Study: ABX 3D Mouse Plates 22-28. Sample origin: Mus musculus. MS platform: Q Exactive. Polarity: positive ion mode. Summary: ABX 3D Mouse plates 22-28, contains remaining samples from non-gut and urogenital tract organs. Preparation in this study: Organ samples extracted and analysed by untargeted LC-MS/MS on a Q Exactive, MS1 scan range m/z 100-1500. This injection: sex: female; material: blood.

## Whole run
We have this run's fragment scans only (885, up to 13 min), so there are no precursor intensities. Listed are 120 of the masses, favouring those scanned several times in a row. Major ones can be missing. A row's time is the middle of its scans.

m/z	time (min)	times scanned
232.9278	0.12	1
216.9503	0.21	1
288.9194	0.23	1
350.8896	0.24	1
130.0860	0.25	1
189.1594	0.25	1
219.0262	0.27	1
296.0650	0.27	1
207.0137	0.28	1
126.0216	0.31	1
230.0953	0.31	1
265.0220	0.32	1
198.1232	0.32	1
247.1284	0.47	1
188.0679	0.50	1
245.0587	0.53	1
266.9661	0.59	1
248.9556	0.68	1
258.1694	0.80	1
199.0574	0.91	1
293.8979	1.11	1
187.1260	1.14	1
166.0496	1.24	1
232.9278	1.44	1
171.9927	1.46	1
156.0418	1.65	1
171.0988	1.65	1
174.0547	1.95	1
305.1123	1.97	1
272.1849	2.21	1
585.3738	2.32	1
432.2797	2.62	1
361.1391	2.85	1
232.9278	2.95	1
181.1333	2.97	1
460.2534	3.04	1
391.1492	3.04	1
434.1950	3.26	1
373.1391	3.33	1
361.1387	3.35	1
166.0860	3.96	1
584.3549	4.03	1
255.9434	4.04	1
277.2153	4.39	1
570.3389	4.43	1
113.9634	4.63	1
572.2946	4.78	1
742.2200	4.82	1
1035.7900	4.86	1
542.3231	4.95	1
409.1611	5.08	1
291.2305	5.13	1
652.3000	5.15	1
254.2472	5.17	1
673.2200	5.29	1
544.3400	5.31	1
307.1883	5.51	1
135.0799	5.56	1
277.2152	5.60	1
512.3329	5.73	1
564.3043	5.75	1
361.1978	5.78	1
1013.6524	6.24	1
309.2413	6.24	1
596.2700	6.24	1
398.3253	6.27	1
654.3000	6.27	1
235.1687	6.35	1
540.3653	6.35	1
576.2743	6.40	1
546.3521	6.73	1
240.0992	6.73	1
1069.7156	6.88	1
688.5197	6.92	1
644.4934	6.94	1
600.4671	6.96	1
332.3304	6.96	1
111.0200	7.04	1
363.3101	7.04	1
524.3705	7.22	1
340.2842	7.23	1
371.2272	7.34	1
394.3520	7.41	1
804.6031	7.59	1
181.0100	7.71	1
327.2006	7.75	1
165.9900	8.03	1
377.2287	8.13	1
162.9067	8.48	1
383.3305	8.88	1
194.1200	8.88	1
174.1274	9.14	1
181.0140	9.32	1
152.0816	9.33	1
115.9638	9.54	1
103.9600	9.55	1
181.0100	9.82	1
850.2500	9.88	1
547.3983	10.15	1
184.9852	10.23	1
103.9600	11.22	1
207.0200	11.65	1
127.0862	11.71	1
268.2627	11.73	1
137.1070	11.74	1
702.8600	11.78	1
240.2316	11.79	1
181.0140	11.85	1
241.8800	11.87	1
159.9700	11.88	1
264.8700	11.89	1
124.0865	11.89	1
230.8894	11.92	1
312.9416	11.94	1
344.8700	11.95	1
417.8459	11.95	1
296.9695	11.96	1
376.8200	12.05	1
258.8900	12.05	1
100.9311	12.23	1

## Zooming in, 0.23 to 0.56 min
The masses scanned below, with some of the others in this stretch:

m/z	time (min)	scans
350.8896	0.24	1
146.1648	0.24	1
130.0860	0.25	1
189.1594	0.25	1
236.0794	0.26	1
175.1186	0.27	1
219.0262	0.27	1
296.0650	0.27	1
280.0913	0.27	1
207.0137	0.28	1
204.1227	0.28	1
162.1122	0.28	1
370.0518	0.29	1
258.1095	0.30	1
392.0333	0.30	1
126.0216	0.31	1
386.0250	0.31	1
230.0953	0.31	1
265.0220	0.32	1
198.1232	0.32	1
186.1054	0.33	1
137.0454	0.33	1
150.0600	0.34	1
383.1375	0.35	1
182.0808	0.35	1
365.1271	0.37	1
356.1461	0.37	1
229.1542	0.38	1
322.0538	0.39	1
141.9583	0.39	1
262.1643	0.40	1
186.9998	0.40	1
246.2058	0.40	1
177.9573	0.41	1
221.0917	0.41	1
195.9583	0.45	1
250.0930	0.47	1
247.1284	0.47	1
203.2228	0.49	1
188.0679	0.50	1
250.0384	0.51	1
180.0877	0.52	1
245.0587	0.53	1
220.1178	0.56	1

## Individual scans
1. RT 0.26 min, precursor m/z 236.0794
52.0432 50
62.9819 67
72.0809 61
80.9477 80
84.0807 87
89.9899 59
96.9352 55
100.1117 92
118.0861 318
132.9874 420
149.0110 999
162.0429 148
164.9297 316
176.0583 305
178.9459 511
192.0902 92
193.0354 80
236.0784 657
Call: [M+K]+ of C9H15N3O2; best candidate, uncertain: Hercynine, C[N+](C)(C)C(Cc1cnc[nH]1)C(=O)[O-]. Likely class: Carboxylic acids and derivatives. Another ion of the same compound would help confirm this.
Fragment ions:
  236.0784 C9H15KN3O2+ precursor
  192.0902 C8H15KN3+ loss of CO2
  176.0583 C7H11KN3+ loss of C2H4O2
  162.0429 C6H9KN3+ loss of C3H6O2
  149.0110 C5H6KN2O+ loss of C4H9NO
  118.0861 C5H12NO2+
  100.1117 C6H14N+
  84.0807 C5H10N+
  72.0809 C4H10N+

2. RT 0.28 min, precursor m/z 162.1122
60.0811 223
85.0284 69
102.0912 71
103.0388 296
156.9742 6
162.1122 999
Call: Composition C7H16NO3+; not identified further.
Fragment ions:
  162.1122 C7H16NO3+ precursor
  103.0388 C4H7O3+ loss of C3H9N
  102.0912 C5H12NO+ loss of C2H4O2
  85.0284 C4H5O2+
  60.0811 C3H10N+

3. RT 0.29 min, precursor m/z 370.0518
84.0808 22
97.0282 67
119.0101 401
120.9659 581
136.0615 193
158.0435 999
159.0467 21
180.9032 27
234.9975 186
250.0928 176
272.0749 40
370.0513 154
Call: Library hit: adenosine 5'-monophosphate; C10H14N5O7P; [M+Na]+; Nc1ncnc2c1ncn2C1OC(COP(=O)(O)O)C(O)C1O.
Fragment ions:
  370.0513 C10H14N5NaO7P+ precursor
  158.0435 C5H5N5Na+
  136.0615 C5H6N5+ protonated adenine
  119.0101 C5H4NaO2+
  97.0282 C5H5O2+

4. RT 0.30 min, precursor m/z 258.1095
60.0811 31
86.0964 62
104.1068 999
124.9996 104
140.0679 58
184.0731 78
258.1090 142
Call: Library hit: Glycero-3-phosphocholine; C8H21NO6P; [M]+; C(C[N+](C)(C)C)OP(=O)(O)OCC(O)CO.
Fragment ions:
  258.1090 C8H21NO6P+ precursor
  184.0731 C5H15NO4P+ loss of C3H6O2
  124.9996 C2H6O4P+
  104.1068 C5H14NO+
  86.0964 C5H12N+
  60.0811 C3H10N+

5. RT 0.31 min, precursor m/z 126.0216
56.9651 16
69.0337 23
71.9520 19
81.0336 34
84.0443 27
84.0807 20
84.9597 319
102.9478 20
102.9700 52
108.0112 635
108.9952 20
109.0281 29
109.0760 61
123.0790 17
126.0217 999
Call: [M+H]+ of C2H7NO3S: Taurine, NCCS(=O)(=O)O. Likely class: Organic sulfonic acids and derivatives.
Fragment ions:
  126.0217 C2H8NO3S+ precursor
  108.0112 C2H6NO2S+ loss of H2O
Possible structures for C2H7NO3S [M+H]+ (probability):
  0.95 Taurine, NCCS(=O)(=O)O
  0.05 other

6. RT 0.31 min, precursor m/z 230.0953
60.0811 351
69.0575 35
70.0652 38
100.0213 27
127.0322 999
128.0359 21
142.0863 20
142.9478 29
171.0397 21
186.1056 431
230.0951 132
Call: Ergothioneine, C9H15N3O2S, [M+H]+, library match (level 2). SMILES C[N+](C)(C)C(Cc1c[nH]c(=S)[nH]1)C(=O)[O-].
Fragment ions:
  230.0951 C9H16N3O2S+ precursor
  186.1056 C8H16N3S+ loss of CO2
  127.0322 C5H7N2S+
  100.0213 C4H6NS+
  60.0811 C3H10N+ protonated trimethylamine

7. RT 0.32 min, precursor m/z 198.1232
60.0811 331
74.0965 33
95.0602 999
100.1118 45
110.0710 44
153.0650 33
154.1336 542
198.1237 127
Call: Comes out with scan 1, and the two masses fit one molecule, C9H15N3O2, as [M+K]+ there and [M+H]+ here. Likely Hercynine, C[N+](C)(C)C(Cc1cnc[nH]1)C(=O)[O-] (C9H15N3O2, [M+H]+).
Fragment ions:
  198.1237 C9H16N3O2+ precursor
  154.1336 C8H16N3+ loss of CO2
  110.0710 C5H8N3+ histidine immonium
  100.1118 C6H14N+ loss of C3H2N2O2
  95.0602 C5H7N2+
  60.0811 C3H10N+ protonated trimethylamine
Possible structures for C9H15N3O2 [M+H]+ (probability):
  0.70 Hercynine, C[N+](C)(C)C(Cc1cnc[nH]1)C(=O)[O-]
  0.30 other

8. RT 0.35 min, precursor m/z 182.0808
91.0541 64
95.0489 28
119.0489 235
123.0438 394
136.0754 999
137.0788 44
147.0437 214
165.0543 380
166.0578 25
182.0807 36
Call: Tyrosine, C9H11NO3, [M+H]+, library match (level 2). SMILES NC(Cc1ccc(O)cc1)C(=O)O. Belongs to Carboxylic acids and derivatives.
Fragment ions:
  182.0807 C9H12NO3+ precursor
  165.0543 C9H9O3+ loss of NH3
  147.0437 C9H7O2+ loss of H2O + NH3
  136.0754 C8H10NO+ loss of CH2O2
  123.0438 C7H7O2+ loss of C2H5NO
  119.0489 C8H7O+ loss of CH5NO2
  95.0489 C6H7O+ loss of C3H5NO2
  91.0541 C7H7+ loss of C2H5NO3

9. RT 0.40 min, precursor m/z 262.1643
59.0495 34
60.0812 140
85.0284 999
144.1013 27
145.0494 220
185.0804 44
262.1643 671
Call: Fragments are those of a acylcarnitine. Mass fits CAR 5:0;O, C12H23NO5, as [M+H]+.
Fragment ions:
  262.1643 C12H24NO5+ precursor
  185.0804 C9H13O4+
  145.0494 C6H9O4+
  85.0284 C4H5O2+
  60.0812 C3H10N+

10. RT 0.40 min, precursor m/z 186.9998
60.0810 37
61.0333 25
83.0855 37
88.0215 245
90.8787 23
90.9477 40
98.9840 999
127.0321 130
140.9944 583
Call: Likely 3-phosphoglyceric acid, O=C(O)C(O)COP(=O)(O)O (C3H7O7P, [M+H]+). Likely class: Organooxygen compounds.
Fragment ions:
  140.9944 C2H6O5P+ loss of CH2O2
  98.9840 H4O4P+ loss of C3H4O3
Possible structures for C3H7O7P [M+H]+ (probability):
  0.71 3-phosphoglyceric acid, O=C(O)C(O)COP(=O)(O)O
  0.07 2-phosphoglyceric acid, O=C(O)C(CO)OP(=O)(O)O
  0.22 other

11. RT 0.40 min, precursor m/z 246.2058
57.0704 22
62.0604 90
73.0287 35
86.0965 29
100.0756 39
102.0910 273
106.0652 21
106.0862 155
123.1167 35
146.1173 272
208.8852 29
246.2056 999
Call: Composition C13H28NO3+; not identified further.
Fragment ions:
  246.2056 C13H28NO3+ precursor
  146.1173 C7H16NO2+
  123.1167 C9H15+
  106.0862 C4H12NO2+
  106.0652 C7H8N+
  102.0910 C5H12NO+
  100.0756 C5H10NO+
  86.0965 C5H12N+
  73.0287 C3H5O2+
  62.0604 C2H8NO+
  57.0704 C4H9+

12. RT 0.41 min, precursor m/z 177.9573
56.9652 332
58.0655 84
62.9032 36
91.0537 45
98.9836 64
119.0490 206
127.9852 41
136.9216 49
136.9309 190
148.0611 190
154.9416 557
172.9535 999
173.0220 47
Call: Reads as inorganic or metal-containing ion.

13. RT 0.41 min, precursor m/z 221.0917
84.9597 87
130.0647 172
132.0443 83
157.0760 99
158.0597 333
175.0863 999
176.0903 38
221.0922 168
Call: [M+H]+ of C11H12N2O3; best candidate, uncertain: Oxindolylalanine, NC(CC1C(=O)Nc2ccccc21)C(=O)O. Likely class: Indoles and derivatives.
Fragment ions:
  221.0922 C11H13N2O3+ precursor
  175.0863 C10H11N2O+ loss of CH2O2
  158.0597 C10H8NO+ loss of CH5NO2
  157.0760 C10H9N2+ loss of CH2O2 + H2O
  132.0443 C8H6NO+ loss of C3H7NO2
  130.0647 C9H8N+ loss of C2H5NO3
Possible structures for C11H12N2O3 [M+H]+ (probability):
  0.64 Oxindolylalanine, NC(CC1C(=O)Nc2ccccc21)C(=O)O
  0.04 O=C(O)C1CC2c3ccccc3NOC2N1
  0.04 2-(3-amino-2-oxo-3,4-dihydro-1H-quinolin-4-yl)acetic acid, NC1C(=O)Nc2ccccc2C1CC(=O)O
  0.03 O=C(O)C1CC2(O)c3ccccc3NC2N1
  0.25 other

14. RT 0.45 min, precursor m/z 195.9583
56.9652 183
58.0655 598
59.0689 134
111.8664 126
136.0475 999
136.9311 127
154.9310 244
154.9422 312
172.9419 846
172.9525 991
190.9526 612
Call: Reads as inorganic or metal-containing ion.

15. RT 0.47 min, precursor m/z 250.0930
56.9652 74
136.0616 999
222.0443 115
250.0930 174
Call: Composition C10H12N5O3+; not identified further.
Fragment ions:
  250.0930 C10H12N5O3+ precursor
  136.0616 C5H6N5+

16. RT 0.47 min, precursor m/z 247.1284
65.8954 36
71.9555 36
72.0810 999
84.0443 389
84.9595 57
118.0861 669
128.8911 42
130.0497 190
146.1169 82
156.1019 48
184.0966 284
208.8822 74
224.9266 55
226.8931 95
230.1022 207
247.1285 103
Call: [M+H]+ of C10H18N2O5; best candidate, uncertain: gamma-glutamylvaline, CC(C)C(NC(=O)CCC(N)C(=O)O)C(=O)O. Likely class: Carboxylic acids and derivatives.
Fragment ions:
  247.1285 C10H19N2O5+ precursor
  230.1022 C10H16NO5+ loss of NH3
  184.0966 C9H14NO3+ loss of CH5NO2
  156.1019 C8H14NO2+ loss of C2H5NO3
  146.1169 C7H16NO2+
  130.0497 C5H8NO3+
  118.0861 C5H12NO2+
  84.0443 C4H6NO+
  72.0810 C4H10N+
Possible structures for C10H18N2O5 [M+H]+ (probability):
  0.70 gamma-glutamylvaline, CC(C)C(NC(=O)CCC(N)C(=O)O)C(=O)O
  0.04 2-amino-5-[[(1S)-1-carboxybutyl]amino]-5-oxopentanoic acid, CCCC(NC(=O)CCC(N)C(=O)O)C(=O)O
  0.26 other

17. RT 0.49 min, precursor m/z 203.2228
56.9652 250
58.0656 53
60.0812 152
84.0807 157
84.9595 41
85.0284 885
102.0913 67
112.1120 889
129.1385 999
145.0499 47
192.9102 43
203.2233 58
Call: [M+H]+ of C10H26N4: Spermine, NCCCNCCCCNCCCN. Much of the strong signal is not assigned to this ion.

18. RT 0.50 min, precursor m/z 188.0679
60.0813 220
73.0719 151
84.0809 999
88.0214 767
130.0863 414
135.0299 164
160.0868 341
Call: Composition C9H11NNaO2+; not identified further. Another ion of the same compound would help confirm this.

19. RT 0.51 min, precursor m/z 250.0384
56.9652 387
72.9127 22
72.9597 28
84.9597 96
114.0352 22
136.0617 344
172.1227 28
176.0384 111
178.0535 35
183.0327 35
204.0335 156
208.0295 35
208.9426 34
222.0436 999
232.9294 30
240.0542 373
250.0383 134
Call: Precursor loses CO to 222.0436, CH2O2 to 204.0335, C2H2O3 to 176.0384. Low-mass fragments fit 136.0617 C5H6N5+. Possible markers: 136.0617 (protonated adenine). Formula: undetermined. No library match.

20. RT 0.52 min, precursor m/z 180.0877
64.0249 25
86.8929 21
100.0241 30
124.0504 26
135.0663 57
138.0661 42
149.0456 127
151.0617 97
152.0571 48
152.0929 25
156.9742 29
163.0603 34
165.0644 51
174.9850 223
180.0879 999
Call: Tentative composition C7H10N5O+.
Fragment ions:
  180.0879 C7H10N5O+ precursor
  165.0644 C6H7N5O+•
  163.0603 C7H7N4O+ loss of NH3
  152.0929 C6H10N5+ loss of CO
  152.0571 C5H6N5O+ loss of C2H4
  151.0617 C6H7N4O+ loss of CH3N
  149.0456 C6H5N4O+ loss of CH5N
  138.0661 C6H8N3O+ loss of CH2N2
  135.0663 C6H7N4+ loss of CH3NO
  124.0504 C5H6N3O+ loss of C2H4N2
Possible structures for C7H9N5O [M+H]+ (probability):
  0.07 2-imino-1,3-dimethyl-7H-purin-6-one, Cn1c(=O)c2[nH]cnc2n(C)c1=N
  0.04 6-Imino-1,9-dimethyl-8-oxopurine, Cn1cnc2c([nH]c(=O)n2C)c1=N
  0.04 9-methyl-6-(methylamino)-7H-purin-8-one, CNc1ncnc2c1[nH]c(=O)n2C
  0.85 other

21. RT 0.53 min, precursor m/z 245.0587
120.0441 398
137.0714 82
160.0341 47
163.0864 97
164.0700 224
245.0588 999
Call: Likely formula C9H12N2O4S ([M+H]+, ion C9H13N2O4S+).
Fragment ions:
  245.0588 C9H13N2O4S+ precursor
  164.0700 C9H10NO2+ loss of H3NO2S
  163.0864 C9H11N2O+ loss of H2O3S
  137.0714 C7H9N2O+
  120.0441 C7H6NO+
Possible structures for C9H12N2O4S [M+H]+ (probability):
  0.06 O=C(Cc1ccncc1)NCCS(=O)(=O)O (in silico)
  0.05 Cc1ccc(C(=O)NCCS(=O)(=O)O)cn1 (in silico)
  0.03 2-[(4-aminobenzoyl)amino]ethanesulfonic acid, Nc1ccc(C(=O)NCCS(=O)(=O)O)cc1
  0.03 O=C(Cc1ccccn1)NCCS(=O)(=O)O (in silico)
  0.83 other

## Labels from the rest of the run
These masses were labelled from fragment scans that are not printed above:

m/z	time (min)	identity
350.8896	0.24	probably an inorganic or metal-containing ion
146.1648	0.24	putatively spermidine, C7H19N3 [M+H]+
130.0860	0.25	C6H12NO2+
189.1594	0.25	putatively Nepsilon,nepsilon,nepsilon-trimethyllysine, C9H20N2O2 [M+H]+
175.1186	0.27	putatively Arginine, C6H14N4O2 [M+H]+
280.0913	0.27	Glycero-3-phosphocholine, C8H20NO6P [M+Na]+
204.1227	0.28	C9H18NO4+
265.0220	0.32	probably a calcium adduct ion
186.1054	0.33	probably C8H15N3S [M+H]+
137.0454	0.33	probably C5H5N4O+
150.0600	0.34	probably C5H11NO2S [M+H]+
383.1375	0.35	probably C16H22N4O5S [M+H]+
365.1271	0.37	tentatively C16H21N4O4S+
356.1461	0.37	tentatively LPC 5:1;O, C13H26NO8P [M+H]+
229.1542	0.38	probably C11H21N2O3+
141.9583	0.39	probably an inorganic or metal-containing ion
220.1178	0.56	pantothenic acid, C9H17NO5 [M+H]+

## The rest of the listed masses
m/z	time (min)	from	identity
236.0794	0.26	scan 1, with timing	probably [M+K]+ of the molecule that gives 198.1232 (likely Hercynine)
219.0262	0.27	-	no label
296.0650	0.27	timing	probably [M+K]+ of the molecule that gives 280.0913 (Glycero-3-phosphocholine)
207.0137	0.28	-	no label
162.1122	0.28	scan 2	C7H16NO3+
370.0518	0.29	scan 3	putatively adenosine 5'-monophosphate, C10H14N5O7P [M+Na]+
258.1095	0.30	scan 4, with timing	putatively Glycero-3-phosphocholine, C8H21NO6P [M]+, though it may just be [M+H]+ of the molecule that gives 280.0913 (Glycero-3-phosphocholine)
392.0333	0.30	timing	probably [M+2Na-H]+ of the molecule that gives 370.0518 (putatively adenosine 5'-monophosphate)
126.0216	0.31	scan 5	Taurine, C2H7NO3S [M+H]+
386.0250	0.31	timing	probably [M+K]+ of the molecule that gives 370.0518 (putatively adenosine 5'-monophosphate)
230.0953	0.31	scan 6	putatively Ergothioneine, C9H15N3O2S [M+H]+
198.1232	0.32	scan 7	likely Hercynine, C9H15N3O2 [M+H]+
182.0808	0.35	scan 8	putatively Tyrosine, C9H11NO3 [M+H]+
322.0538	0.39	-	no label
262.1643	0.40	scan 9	CAR 5:0;O, C12H23NO5 [M+H]+
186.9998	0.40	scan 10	likely 3-phosphoglyceric acid, C3H7O7P [M+H]+
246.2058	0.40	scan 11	C13H28NO3+
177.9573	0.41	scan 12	probably an inorganic or metal-containing ion
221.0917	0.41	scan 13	tentatively Oxindolylalanine, C11H12N2O3 [M+H]+
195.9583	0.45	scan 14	probably an inorganic or metal-containing ion
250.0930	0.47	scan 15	C10H12N5O3+
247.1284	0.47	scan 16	tentatively gamma-glutamylvaline, C10H18N2O5 [M+H]+
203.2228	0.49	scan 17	likely Spermine, C10H26N4 [M+H]+ (the spectrum may be mixed)
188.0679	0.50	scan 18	probably C9H11NNaO2+
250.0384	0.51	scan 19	no label
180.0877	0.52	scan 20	tentatively C7H10N5O+
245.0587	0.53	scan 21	probably C9H12N2O4S [M+H]+

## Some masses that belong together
- At 0.27 min, 2 masses probably come from one molecule, Glycero-3-phosphocholine (C8H20NO6P): 280.0913 [M+Na]+ and 296.0650 [M+K]+.
- At 0.29 min, 3 masses probably come from one molecule, putatively adenosine 5'-monophosphate (C10H14N5O7P): 370.0518 [M+Na]+, 386.0250 [M+K]+ and 392.0333 [M+2Na-H]+.
- At 0.32 min, 2 masses probably come from one molecule, likely Hercynine (C9H15N3O2): 198.1232 [M+H]+ and 236.0794 [M+K]+.